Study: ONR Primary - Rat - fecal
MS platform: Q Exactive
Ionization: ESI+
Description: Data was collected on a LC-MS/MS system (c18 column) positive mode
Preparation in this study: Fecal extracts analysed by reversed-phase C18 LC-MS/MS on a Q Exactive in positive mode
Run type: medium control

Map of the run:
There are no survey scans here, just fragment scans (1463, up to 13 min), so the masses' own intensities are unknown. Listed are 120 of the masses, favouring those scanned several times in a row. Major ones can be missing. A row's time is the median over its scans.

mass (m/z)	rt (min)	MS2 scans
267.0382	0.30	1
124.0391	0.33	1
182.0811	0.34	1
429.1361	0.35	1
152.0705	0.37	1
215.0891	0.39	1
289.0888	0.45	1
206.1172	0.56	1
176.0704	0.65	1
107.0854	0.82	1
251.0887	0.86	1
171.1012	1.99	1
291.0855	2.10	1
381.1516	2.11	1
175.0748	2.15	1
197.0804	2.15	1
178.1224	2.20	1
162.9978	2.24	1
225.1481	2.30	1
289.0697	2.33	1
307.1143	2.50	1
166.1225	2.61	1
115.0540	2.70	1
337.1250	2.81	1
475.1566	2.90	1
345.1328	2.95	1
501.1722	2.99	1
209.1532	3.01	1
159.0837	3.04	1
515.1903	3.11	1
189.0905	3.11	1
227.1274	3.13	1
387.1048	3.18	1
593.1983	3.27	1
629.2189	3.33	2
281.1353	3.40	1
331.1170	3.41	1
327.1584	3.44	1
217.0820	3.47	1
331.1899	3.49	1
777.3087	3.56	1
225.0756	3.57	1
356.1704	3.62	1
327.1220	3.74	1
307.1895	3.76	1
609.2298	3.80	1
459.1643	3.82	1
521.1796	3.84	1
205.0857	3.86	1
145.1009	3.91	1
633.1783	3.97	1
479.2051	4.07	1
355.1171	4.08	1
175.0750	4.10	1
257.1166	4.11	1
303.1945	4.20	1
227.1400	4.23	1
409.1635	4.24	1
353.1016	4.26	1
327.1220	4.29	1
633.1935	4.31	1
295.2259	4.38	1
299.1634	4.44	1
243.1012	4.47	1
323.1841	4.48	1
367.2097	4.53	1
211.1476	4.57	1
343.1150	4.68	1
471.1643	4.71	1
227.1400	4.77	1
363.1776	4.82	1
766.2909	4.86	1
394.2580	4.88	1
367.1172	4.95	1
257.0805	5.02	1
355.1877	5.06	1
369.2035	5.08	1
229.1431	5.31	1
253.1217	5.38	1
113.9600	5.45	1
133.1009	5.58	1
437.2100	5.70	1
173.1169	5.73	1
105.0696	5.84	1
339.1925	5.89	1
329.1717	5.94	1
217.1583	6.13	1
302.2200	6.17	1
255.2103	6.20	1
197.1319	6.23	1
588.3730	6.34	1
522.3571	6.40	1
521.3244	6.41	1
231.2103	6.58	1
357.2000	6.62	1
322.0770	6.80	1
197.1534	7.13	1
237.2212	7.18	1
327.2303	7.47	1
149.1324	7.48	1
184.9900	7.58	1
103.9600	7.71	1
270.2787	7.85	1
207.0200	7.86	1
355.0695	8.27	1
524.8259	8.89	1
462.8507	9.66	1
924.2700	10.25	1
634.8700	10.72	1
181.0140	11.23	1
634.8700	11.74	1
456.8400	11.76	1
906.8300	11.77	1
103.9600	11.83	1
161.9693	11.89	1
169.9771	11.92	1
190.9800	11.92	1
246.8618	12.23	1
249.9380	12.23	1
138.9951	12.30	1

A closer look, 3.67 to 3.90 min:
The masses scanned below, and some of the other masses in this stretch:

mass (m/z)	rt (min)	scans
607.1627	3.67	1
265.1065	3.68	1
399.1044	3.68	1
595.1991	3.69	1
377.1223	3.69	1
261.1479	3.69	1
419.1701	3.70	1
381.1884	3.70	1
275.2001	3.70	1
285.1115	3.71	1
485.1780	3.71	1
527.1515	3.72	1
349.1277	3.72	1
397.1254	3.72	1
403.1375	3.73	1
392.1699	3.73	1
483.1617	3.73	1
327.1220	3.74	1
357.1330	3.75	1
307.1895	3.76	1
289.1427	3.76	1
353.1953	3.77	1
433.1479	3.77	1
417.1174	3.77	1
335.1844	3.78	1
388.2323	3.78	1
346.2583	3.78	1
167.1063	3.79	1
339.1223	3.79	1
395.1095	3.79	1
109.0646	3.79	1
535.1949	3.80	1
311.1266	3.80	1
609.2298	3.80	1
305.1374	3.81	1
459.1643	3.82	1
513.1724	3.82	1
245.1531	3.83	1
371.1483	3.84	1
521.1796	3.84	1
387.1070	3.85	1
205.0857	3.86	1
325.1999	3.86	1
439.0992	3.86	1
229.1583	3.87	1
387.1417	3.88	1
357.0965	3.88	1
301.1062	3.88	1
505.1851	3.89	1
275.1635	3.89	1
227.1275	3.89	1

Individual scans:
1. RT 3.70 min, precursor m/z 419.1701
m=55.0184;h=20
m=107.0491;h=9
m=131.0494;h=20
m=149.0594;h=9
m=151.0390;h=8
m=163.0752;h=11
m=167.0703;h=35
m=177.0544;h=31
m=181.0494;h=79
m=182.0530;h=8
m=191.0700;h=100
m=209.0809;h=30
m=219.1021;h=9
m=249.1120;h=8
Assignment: The ion is C22H27O8+. Estimated probability 1.00.
Candidates, with the chance of each:
  syringaresinol, COc1cc(C2OCC3C(c4cc(OC)c(O)c(OC)c4)OCC23)cc(OC)c1O as [M+H]+ 0.13
  COc1cc(C(O)C(CO)Oc2c(OC)cc(C=CCO)cc2OC)cc(OC)c1O as [M+H-H2O]+ 0.04
  COc1cc(C2OC(c3cc(OC)c(O)c(OC)c3)C(CO)C2CO)cc(OC)c1O as [M+H-H2O]+ 0.04
  not listed 0.79
Annotated peaks:
  55.0184 = C3H3O+
  107.0491 = C7H7O+
  131.0494 = C9H7O+
  149.0594 = C9H9O2+
  151.0390 = C8H7O3+
  163.0752 = C10H11O2+
  167.0703 = C9H11O3+
  177.0544 = C10H9O3+
  181.0494 = C9H9O4+
  191.0700 = C11H11O3+
  209.0809 = C11H13O4+
  219.1021 = C13H15O3+
  249.1120 = C14H17O4+

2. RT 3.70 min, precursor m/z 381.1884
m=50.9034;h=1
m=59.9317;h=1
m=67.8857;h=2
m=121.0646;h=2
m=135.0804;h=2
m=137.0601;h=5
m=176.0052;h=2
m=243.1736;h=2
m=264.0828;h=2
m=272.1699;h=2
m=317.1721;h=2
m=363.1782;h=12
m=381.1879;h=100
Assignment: Losses from the precursor: H2O to 363.1782, CH2O2 + H2O to 317.1721. By mass alone: 137.0601 C8H9O2+, 135.0804 C9H11O+, 121.0646 C8H9O+. Tentative formulas, best first: C18H30NaO7+, score 0.40. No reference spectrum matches.

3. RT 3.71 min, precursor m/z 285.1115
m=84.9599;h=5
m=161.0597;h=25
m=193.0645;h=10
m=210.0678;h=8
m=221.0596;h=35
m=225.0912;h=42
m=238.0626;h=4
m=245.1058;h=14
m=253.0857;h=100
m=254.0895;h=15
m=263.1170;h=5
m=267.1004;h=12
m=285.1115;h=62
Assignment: Tentatively guaiacyl chalcone, COc1cc(C=CC(O)c2ccc(O)c(OC)c2)ccc1O or a related isomer (C17H18O5, [M+H-H2O]+). Estimated probability 0.51.
Candidates, with the chance of each:
  guaiacyl chalcone, COc1cc(C=CC(O)c2ccc(O)c(OC)c2)ccc1O as [M+H-H2O]+ 0.16
  COc1cc(C=C=Cc2ccc(O)c(OC)c2)ccc1O as [M+H]+ 0.04
  not listed 0.80
Annotated peaks:
  161.0597 = C10H9O2+
  193.0645 = C14H9O+ loss of C3H8O3
  221.0596 = C15H9O2+
  225.0912 = C15H13O2+ loss of C2H4O2
  253.0857 = C16H13O3+ loss of CH4O
  285.1115 = C17H17O4+ precursor

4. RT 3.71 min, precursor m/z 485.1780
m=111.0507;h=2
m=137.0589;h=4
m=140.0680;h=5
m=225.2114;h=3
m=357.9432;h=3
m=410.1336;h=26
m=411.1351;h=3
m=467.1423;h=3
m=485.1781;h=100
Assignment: Likely formula C24H30O9 ([M+Na]+, ion C24H30NaO9+). A better scan would help confirm this. Estimated probability 0.82.
Annotated peaks:
  137.0589 = C8H9O2+
  410.1336 = C21H23NaO7+•
  485.1781 = C24H30NaO9+ precursor

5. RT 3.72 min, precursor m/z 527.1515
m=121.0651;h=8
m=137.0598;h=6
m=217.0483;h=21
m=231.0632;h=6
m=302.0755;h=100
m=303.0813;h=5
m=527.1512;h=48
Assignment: Tentative composition C25H28NaO11+. A better scan would help confirm this. Estimated probability 0.78.
Annotated peaks:
  121.0651 = C8H9O+
  137.0598 = C8H9O2+
  231.0632 = C11H12NaO4+
  302.0755 = C14H15NaO6+•
  527.1512 = C25H28NaO11+ precursor

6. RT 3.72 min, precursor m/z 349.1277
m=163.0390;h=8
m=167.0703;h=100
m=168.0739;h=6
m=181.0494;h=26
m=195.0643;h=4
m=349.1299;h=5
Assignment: Likely formula C18H20O7 ([M+H]+, ion C18H21O7+). Estimated probability 0.99.
Candidates for C18H20O7 [M+H]+, with the chance of each:
  1,2-bis(4-hydroxy-3,5-dimethoxyphenyl)ethanone, COc1cc(CC(=O)c2cc(OC)c(O)c(OC)c2)cc(OC)c1O 0.35
  COc1cc(OC)c2c(c1)OC(c1cc(O)c(O)c(OC)c1)C(O)C2 0.06
  Machaerol C, COc1ccc(C2COc3c(cc(O)c(OC)c3O)C2)c(O)c1OC 0.04
  not listed 0.55
Annotated peaks:
  163.0390 = C9H7O3+
  167.0703 = C9H11O3+
  181.0494 = C9H9O4+
  195.0643 = C10H11O4+
  349.1299 = C18H21O7+ precursor

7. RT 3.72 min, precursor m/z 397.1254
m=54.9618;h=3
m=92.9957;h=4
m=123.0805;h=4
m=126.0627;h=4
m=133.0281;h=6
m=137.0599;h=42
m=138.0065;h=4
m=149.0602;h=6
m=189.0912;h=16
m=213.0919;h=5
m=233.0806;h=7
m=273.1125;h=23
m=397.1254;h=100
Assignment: Likely formula C20H22O7 ([M+Na]+, ion C20H22NaO7+). Estimated probability 0.76.
Candidates for C20H22O7 [M+Na]+, with the chance of each:
  Nortrachelogenin, COc1cc(CC2COC(=O)C2(O)Cc2ccc(O)c(OC)c2)ccc1O 0.29
  COc1ccc(CC2COc3c(OC)c(O)c(C)c(OC)c3C2=O)c(O)c1 0.06
  not listed 0.65
Annotated peaks:
  123.0805 = C8H11O+
  133.0281 = C8H5O2+
  137.0599 = C8H9O2+
  149.0602 = C9H9O2+
  189.0912 = C12H13O2+
  213.0919 = C14H13O2+
  233.0806 = C13H13O4+
  273.1125 = C16H17O4+
  397.1254 = C20H22NaO7+ precursor

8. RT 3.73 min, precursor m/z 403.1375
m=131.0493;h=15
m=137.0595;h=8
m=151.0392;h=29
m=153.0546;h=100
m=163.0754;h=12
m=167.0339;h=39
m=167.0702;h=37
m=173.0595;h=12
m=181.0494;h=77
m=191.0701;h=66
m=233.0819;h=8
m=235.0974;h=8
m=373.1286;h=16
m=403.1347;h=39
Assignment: The ion is C21H23O8+. Estimated probability 0.98.
Annotated peaks:
  131.0493 = C9H7O+
  137.0595 = C8H9O2+
  151.0392 = C8H7O3+
  153.0546 = C8H9O3+
  163.0754 = C10H11O2+
  167.0339 = C8H7O4+
  167.0702 = C9H11O3+
  173.0595 = C11H9O2+
  181.0494 = C9H9O4+
  191.0701 = C11H11O3+
  373.1286 = C20H21O7+ loss of CH2O
  403.1347 = C21H23O8+ precursor

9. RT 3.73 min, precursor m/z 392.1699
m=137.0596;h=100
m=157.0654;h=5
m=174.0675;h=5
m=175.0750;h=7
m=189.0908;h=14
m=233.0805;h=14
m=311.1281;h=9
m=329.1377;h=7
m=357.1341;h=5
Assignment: Comes out with scan 7, and the two masses fit one molecule, C20H22O7, as [M+Na]+ there and [M+NH4]+ here. Neutral formula C20H22O7 ([M+NH4]+); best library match Nortrachelogenin, SMILES COc1cc(CC2COC(=O)C2(O)Cc2ccc(O)c(OC)c2)ccc1O. No standard was run, so an isomer is possible.
Annotated peaks:
  137.0596 = C8H9O2+ (*Cc1ccc(O)c(OC)c1)
  157.0654 = C11H9O+
  175.0750 = C11H11O2+
  189.0908 = C12H13O2+
  233.0805 = C13H13O4+
  311.1281 = C19H19O4+
  329.1377 = C19H21O5+ loss of CH5NO2
  357.1341 = C20H21O6+ loss of H2O + NH3

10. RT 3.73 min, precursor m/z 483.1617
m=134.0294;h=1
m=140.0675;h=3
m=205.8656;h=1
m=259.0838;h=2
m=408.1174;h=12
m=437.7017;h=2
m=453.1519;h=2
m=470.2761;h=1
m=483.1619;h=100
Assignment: Likely formula C24H28O9 ([M+Na]+, ion C24H28NaO9+). This ion alone may not settle the call. Estimated probability 0.82.
Annotated peaks:
  408.1174 = C21H21NaO7+•
  453.1519 = C23H26NaO8+ loss of CH2O
  483.1619 = C24H28NaO9+ precursor

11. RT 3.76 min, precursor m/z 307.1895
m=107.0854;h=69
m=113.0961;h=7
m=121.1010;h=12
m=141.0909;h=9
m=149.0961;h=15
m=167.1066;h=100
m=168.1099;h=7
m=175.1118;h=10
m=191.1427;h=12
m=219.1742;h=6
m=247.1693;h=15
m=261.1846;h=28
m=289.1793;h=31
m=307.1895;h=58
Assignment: Tentative composition C18H27O4+. Estimated probability 0.80.
Annotated peaks:
  107.0854 = C8H11+
  113.0961 = C7H13O+
  121.1010 = C9H13+
  141.0909 = C8H13O2+
  149.0961 = C10H13O+
  167.1066 = C10H15O2+
  175.1118 = C12H15O+
  191.1427 = C13H19O+
  219.1742 = C15H23O+ loss of C3H4O3
  247.1693 = C16H23O2+ loss of C2H4O2
  261.1846 = C17H25O2+ loss of CH2O2
  289.1793 = C18H25O3+ loss of H2O
  307.1895 = C18H27O4+ precursor

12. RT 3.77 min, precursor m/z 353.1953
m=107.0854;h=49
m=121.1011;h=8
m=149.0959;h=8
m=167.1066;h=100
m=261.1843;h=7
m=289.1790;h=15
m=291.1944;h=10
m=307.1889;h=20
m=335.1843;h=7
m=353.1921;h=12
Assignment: Likely formula C19H28O6 ([M+H]+, ion C19H29O6+). Estimated probability 0.86.
Annotated peaks:
  107.0854 = C8H11+
  121.1011 = C9H13+
  149.0959 = C10H13O+
  167.1066 = C10H15O2+
  261.1843 = C17H25O2+ loss of C2H4O4
  289.1790 = C18H25O3+ loss of CH2O2 + H2O
  291.1944 = C18H27O3+ loss of CH2O3
  335.1843 = C19H27O5+ loss of H2O
  353.1921 = C19H29O6+ precursor

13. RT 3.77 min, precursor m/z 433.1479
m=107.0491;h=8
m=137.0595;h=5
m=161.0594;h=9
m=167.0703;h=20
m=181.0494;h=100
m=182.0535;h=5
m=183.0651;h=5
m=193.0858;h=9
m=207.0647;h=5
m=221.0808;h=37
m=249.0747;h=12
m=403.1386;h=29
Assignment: Likely formula C22H24O9 ([M+H]+, ion C22H25O9+). Estimated probability 0.86.
Candidates for C22H24O9 [M+H]+, with the chance of each:
  C=C(C(=O)c1cc(OC)c(O)c(OC)c1)C(CO)C(=O)c1cc(OC)c(O)c(OC)c1 0.18
  COc1cc(C2OC(=O)C3C(c4cc(OC)c(O)c(OC)c4)OCC23)cc(OC)c1O (in silico) 0.09
  not listed 0.73
Annotated peaks:
  107.0491 = C7H7O+
  137.0595 = C8H9O2+
  161.0594 = C10H9O2+
  167.0703 = C9H11O3+
  181.0494 = C9H9O4+
  183.0651 = C9H11O4+
  193.0858 = C11H13O3+
  207.0647 = C11H11O4+
  221.0808 = C12H13O4+
  249.0747 = C13H13O5+
  403.1386 = C21H23O8+ loss of CH2O

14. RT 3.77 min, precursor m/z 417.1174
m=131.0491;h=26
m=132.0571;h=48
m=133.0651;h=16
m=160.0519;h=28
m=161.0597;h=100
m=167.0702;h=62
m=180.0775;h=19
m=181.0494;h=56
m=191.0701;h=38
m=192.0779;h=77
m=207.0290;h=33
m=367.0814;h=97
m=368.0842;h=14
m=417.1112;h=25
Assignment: Tentatively Cleomiscosin C, COc1cc(C2Oc3c(OC)cc4ccc(=O)oc4c3OC2CO)cc(OC)c1O or a related isomer (C21H20O9, [M+H]+). Estimated probability 0.53.
Candidates for C21H20O9 [M+H]+, with the chance of each:
  Cleomiscosin C, COc1cc(C2Oc3c(OC)cc4ccc(=O)oc4c3OC2CO)cc(OC)c1O 0.23
  Clemiscosin D, COc1cc(C2Oc3c(c(OC)cc4ccc(=O)oc34)OC2CO)cc(OC)c1O 0.10
  Aleuritin, COc1cc(C2Oc3c(OC)cc4oc(=O)ccc4c3OC2CO)cc(OC)c1O 0.04
  not listed 0.63
Annotated peaks:
  131.0491 = C9H7O+
  132.0571 = C9H8O+•
  133.0651 = C9H9O+
  160.0519 = C10H8O2+•
  161.0597 = C10H9O2+
  167.0702 = C9H11O3+
  180.0775 = C10H12O3+•
  181.0494 = C9H9O4+
  191.0701 = C11H11O3+
  192.0779 = C11H12O3+•
  207.0290 = C10H7O5+
  367.0814 = C20H15O7+

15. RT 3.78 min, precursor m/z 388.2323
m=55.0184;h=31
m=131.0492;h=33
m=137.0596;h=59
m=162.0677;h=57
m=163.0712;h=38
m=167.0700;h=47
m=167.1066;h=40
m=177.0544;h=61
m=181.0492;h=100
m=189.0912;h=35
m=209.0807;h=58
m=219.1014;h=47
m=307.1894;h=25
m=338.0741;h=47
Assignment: Tentative composition C19H34NO7+. Estimated probability 0.57.
Annotated peaks:
  55.0184 = C3H3O+
  131.0492 = C9H7O+
  137.0596 = C8H9O2+
  162.0677 = C10H10O2+•
  167.0700 = C9H11O3+
  167.1066 = C10H15O2+
  177.0544 = C10H9O3+
  181.0492 = C9H9O4+
  189.0912 = C12H13O2+
  209.0807 = C11H13O4+
  307.1894 = C18H27O4+

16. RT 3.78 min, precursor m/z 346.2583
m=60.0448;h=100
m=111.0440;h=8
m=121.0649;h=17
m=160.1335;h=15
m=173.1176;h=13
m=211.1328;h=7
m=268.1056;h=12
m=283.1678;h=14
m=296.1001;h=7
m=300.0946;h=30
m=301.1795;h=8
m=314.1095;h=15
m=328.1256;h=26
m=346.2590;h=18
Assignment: Likely formula C18H35NO5 ([M+H]+, ion C18H36NO5+). A better scan would help confirm this. Estimated probability 0.74.
Annotated peaks:
  60.0448 = C2H6NO+
  111.0440 = C6H7O2+
  121.0649 = C8H9O+
  160.1335 = C8H18NO2+
  173.1176 = C9H17O3+
  346.2590 = C18H36NO5+ precursor

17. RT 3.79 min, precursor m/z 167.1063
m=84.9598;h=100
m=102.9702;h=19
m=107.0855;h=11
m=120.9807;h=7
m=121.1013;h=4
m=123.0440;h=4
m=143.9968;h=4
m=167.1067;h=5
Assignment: Tentative composition C10H15O2+. Much of the strong signal is not assigned to this ion.

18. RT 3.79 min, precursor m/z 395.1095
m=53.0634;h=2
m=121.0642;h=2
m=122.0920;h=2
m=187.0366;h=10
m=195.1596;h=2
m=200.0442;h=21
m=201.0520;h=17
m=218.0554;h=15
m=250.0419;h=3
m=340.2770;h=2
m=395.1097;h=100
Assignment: Likely formula C20H20O7 ([M+Na]+, ion C20H20NaO7+). Estimated probability 0.93.
Annotated peaks:
  121.0642 = C8H9O+
  187.0366 = C9H8NaO3+
  200.0442 = C10H9NaO3+•
  201.0520 = C10H10NaO3+
  218.0554 = C10H11NaO4+•
  395.1097 = C20H20NaO7+ precursor

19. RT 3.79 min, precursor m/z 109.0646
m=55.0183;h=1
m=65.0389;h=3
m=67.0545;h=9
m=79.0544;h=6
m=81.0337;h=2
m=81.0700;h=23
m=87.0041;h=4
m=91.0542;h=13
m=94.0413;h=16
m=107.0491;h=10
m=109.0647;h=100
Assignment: The ion is C7H9O+. Estimated probability 1.00.
Annotated peaks:
  55.0183 = C3H3O+ loss of C4H6
  65.0389 = C5H5+ loss of C2H4O
  67.0545 = C5H7+ loss of C2H2O
  79.0544 = C6H7+ loss of CH2O
  81.0337 = C5H5O+ loss of C2H4
  81.0700 = C6H9+ loss of CO
  91.0542 = C7H7+ loss of H2O
  94.0413 = C6H6O+•
  109.0647 = C7H9O+ precursor

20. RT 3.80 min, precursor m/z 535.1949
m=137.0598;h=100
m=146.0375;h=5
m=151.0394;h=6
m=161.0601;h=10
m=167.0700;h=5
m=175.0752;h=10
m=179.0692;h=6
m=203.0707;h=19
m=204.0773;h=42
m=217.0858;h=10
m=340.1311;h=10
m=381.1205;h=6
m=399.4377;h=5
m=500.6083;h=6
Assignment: The ion is C30H31O9+. Estimated probability 0.93.
Annotated peaks:
  137.0598 = C8H9O2+
  151.0394 = C8H7O3+
  161.0601 = C10H9O2+
  167.0700 = C9H11O3+
  175.0752 = C11H11O2+
  203.0707 = C12H11O3+
  204.0773 = C12H12O3+•
  217.0858 = C13H13O3+

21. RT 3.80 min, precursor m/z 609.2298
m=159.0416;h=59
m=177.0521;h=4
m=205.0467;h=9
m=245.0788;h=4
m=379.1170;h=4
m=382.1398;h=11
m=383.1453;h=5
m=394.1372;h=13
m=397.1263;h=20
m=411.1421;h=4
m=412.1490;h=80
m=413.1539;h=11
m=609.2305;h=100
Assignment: Tentatively COc1cc(CC2COC(c3cc(OC)c(OC(CO)C(O)c4ccc(O)c(OC)c4)c(OC)c3)C2CO)ccc1O or a related isomer (C31H38O11, [M+Na]+). Estimated probability 0.51.
Candidates for C31H38O11 [M+Na]+, with the chance of each:
  COc1cc(CC2COC(c3cc(OC)c(OC(CO)C(O)c4ccc(O)c(OC)c4)c(OC)c3)C2CO)ccc1O 0.25
  COc1cc(C(O)C(CO)Oc2c(OC)cc(C3Oc4c(OC)cc(CCCO)cc4C3CO)cc2OC)ccc1O 0.24
  not listed 0.51
Annotated peaks:
  159.0416 = C8H8NaO2+
  177.0521 = C8H10NaO3+
  205.0467 = C9H10NaO4+
  245.0788 = C12H14NaO4+
  379.1170 = C22H19O6+
  394.1372 = C21H23NaO6+•
  397.1263 = C20H22NaO7+
  411.1421 = C21H24NaO7+
  412.1490 = C21H25NaO7+•
  609.2305 = C31H38NaO11+ precursor

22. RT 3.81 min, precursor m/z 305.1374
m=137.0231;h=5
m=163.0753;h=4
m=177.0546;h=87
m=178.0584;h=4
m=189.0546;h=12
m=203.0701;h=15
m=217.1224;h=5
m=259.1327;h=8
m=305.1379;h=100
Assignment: The ion is C17H21O5+. Estimated probability 1.00.
Annotated peaks:
  137.0231 = C7H5O3+
  163.0753 = C10H11O2+
  177.0546 = C10H9O3+
  189.0546 = C11H9O3+
  203.0701 = C12H11O3+
  217.1224 = C14H17O2+ loss of C3H4O3
  259.1327 = C16H19O3+ loss of CH2O2
  305.1379 = C17H21O5+ precursor

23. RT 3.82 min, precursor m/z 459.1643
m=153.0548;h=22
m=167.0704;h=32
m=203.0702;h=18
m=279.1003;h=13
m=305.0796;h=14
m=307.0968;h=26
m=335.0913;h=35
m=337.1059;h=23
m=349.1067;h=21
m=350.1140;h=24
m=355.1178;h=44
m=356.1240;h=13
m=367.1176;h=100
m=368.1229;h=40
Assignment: The ion is C24H27O9+. Estimated probability 0.92.
Annotated peaks:
  153.0548 = C8H9O3+
  167.0704 = C9H11O3+
  203.0702 = C12H11O3+
  307.0968 = C19H15O4+
  337.1059 = C20H17O5+
  349.1067 = C21H17O5+
  350.1140 = C21H18O5+•
  355.1178 = C20H19O6+
  367.1176 = C21H19O6+ loss of C3H8O3

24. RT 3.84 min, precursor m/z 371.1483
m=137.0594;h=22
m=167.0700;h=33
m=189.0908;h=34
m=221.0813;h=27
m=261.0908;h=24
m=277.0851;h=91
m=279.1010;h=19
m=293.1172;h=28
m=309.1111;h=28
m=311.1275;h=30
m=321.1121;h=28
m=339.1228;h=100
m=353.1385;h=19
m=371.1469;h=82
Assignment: The ion is C21H23O6+. Estimated probability 1.00.
Annotated peaks:
  137.0594 = C8H9O2+
  167.0700 = C9H11O3+
  189.0908 = C12H13O2+
  221.0813 = C12H13O4+
  261.0908 = C18H13O2+
  277.0851 = C18H13O3+
  279.1010 = C18H15O3+ loss of C3H8O3
  293.1172 = C19H17O3+ loss of C2H6O3
  309.1111 = C19H17O4+ loss of C2H6O2
  311.1275 = C19H19O4+ loss of C2H4O2
  321.1121 = C20H17O4+
  339.1228 = C20H19O5+ loss of CH4O
  353.1385 = C21H21O5+ loss of H2O
  371.1469 = C21H23O6+ precursor

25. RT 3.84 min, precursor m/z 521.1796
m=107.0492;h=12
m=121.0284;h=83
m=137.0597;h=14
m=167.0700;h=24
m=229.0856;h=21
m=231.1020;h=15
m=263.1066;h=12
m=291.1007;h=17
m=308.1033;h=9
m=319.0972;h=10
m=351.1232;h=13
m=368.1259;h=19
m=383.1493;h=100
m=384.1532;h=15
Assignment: The ion is C29H29O9+. Estimated probability 0.93.
Annotated peaks:
  107.0492 = C7H7O+
  121.0284 = C7H5O2+
  137.0597 = C8H9O2+
  167.0700 = C9H11O3+
  229.0856 = C14H13O3+
  231.1020 = C14H15O3+
  263.1066 = C18H15O2+
  291.1007 = C19H15O3+
  319.0972 = C20H15O4+
  351.1232 = C21H19O5+
  368.1259 = C21H20O6+•
  383.1493 = C22H23O6+

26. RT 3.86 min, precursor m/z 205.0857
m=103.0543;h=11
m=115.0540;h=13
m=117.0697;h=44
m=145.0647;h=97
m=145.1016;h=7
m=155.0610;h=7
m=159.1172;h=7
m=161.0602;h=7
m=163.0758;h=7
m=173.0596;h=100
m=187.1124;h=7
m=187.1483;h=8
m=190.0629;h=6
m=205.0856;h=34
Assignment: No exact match. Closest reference: Sinapyl alcohol, COc1cc(C=CCO)cc(OC)c1O ([M+H-H2O]+ 193.0859), shifted by +12.0000 (+C). Ion formula C12H13O3+. The formula is firmer than the structure.
Annotated peaks:
  103.0543 = C8H7+
  115.0540 = C9H7+ loss of C3H6O3
  117.0697 = C9H9+ loss of C3H4O3
  145.0647 = C10H9O+ loss of C2H4O2
  161.0602 = C10H9O2+ loss of C2H4O
  173.0596 = C11H9O2+ loss of CH4O
  205.0856 = C12H13O3+ precursor

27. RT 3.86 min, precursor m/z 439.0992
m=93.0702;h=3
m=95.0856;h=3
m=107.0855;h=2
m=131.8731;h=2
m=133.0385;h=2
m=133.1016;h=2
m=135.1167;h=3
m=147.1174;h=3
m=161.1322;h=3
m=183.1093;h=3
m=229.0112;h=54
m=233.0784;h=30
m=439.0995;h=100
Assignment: Tentatively Cleomiscosin C, COc1cc(C2Oc3c(OC)cc4ccc(=O)oc4c3OC2CO)cc(OC)c1O or a related isomer (C21H20O9, [M+Na]+). Estimated probability 0.52.
Candidates for C21H20O9 [M+Na]+, with the chance of each:
  Cleomiscosin C, COc1cc(C2Oc3c(OC)cc4ccc(=O)oc4c3OC2CO)cc(OC)c1O 0.22
  Aleuritin, COc1cc(C2Oc3c(OC)cc4oc(=O)ccc4c3OC2CO)cc(OC)c1O 0.11
  Clemiscosin D, COc1cc(C2Oc3c(c(OC)cc4ccc(=O)oc34)OC2CO)cc(OC)c1O 0.08
  not listed 0.59
Annotated peaks:
  93.0702 = C7H9+
  95.0856 = C7H11+
  107.0855 = C8H11+
  133.1016 = C10H13+
  135.1167 = C10H15+
  147.1174 = C11H15+
  229.0112 = C10H6NaO5+
  233.0784 = C11H14NaO4+
  439.0995 = C21H20NaO9+ precursor

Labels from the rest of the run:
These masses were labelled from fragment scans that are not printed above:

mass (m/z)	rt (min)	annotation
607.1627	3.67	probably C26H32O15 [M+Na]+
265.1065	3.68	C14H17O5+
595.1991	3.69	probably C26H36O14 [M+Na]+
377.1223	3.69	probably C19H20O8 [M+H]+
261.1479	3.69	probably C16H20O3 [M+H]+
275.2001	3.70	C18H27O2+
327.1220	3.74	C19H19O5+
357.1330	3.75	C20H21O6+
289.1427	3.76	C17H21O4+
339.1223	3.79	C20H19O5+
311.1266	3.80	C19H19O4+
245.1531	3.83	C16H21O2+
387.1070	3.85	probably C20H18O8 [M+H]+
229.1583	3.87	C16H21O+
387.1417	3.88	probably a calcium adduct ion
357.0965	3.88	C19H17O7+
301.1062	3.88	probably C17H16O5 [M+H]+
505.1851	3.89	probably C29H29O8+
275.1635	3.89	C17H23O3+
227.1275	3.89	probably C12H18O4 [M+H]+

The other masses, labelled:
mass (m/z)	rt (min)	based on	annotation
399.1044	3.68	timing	probably [M+Na]+ of the molecule that gives 377.1223 (C19H20O8)
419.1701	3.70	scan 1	C22H27O8+
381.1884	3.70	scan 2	no label
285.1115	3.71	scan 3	tentatively guaiacyl chalcone or an isomer, C17H18O5 [M+H-H2O]+
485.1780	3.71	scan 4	probably C24H30O9 [M+Na]+
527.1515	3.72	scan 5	tentatively C25H28NaO11+
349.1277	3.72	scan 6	probably C18H20O7 [M+H]+
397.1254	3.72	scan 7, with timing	probably [M+Na]+ of the molecule that gives 392.1699 (putatively Nortrachelogenin)
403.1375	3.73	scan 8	C21H23O8+
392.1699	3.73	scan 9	putatively Nortrachelogenin, C20H22O7 [M+NH4]+
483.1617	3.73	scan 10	probably C24H28O9 [M+Na]+
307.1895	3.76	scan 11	tentatively C18H27O4+
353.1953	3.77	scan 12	probably C19H28O6 [M+H]+
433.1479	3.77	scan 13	probably C22H24O9 [M+H]+
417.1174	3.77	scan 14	tentatively Cleomiscosin C or an isomer, C21H20O9 [M+H]+
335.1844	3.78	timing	probably [M+H-H2O]+ of the molecule that gives 353.1953 (C19H28O6)
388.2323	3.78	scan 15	tentatively C19H34NO7+
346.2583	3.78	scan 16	probably C18H35NO5 [M+H]+
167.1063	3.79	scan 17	tentatively C10H15O2+ (the spectrum may be mixed)
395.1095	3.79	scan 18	probably C20H20O7 [M+Na]+
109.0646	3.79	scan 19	C7H9O+
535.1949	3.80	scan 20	C30H31O9+
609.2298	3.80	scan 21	tentatively COc1cc(CC2COC(c3cc(OC)c(OC(CO)C(O)c4ccc(O)c(OC)c4)c(OC)c3)C2CO)ccc1O or an isomer, C31H38O11 [M+Na]+
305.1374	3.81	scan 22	C17H21O5+
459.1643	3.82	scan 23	C24H27O9+
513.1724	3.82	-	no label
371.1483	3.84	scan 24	C21H23O6+
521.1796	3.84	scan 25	C29H29O9+
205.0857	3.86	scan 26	C12H13O3+
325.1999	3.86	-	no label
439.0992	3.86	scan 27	tentatively Cleomiscosin C or an isomer, C21H20O9 [M+Na]+

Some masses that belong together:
- At 3.69 min, 2 masses probably come from one molecule, C19H20O8: 377.1223 [M+H]+ and 399.1044 [M+Na]+.
- At 3.73 min, 2 masses probably come from one molecule, putatively Nortrachelogenin (C20H22O7): 392.1699 [M+NH4]+ and 397.1254 [M+Na]+.
- At 3.77 min, 2 masses probably come from one molecule, C19H28O6: 353.1953 [M+H]+ and 335.1844 [M+H-H2O]+.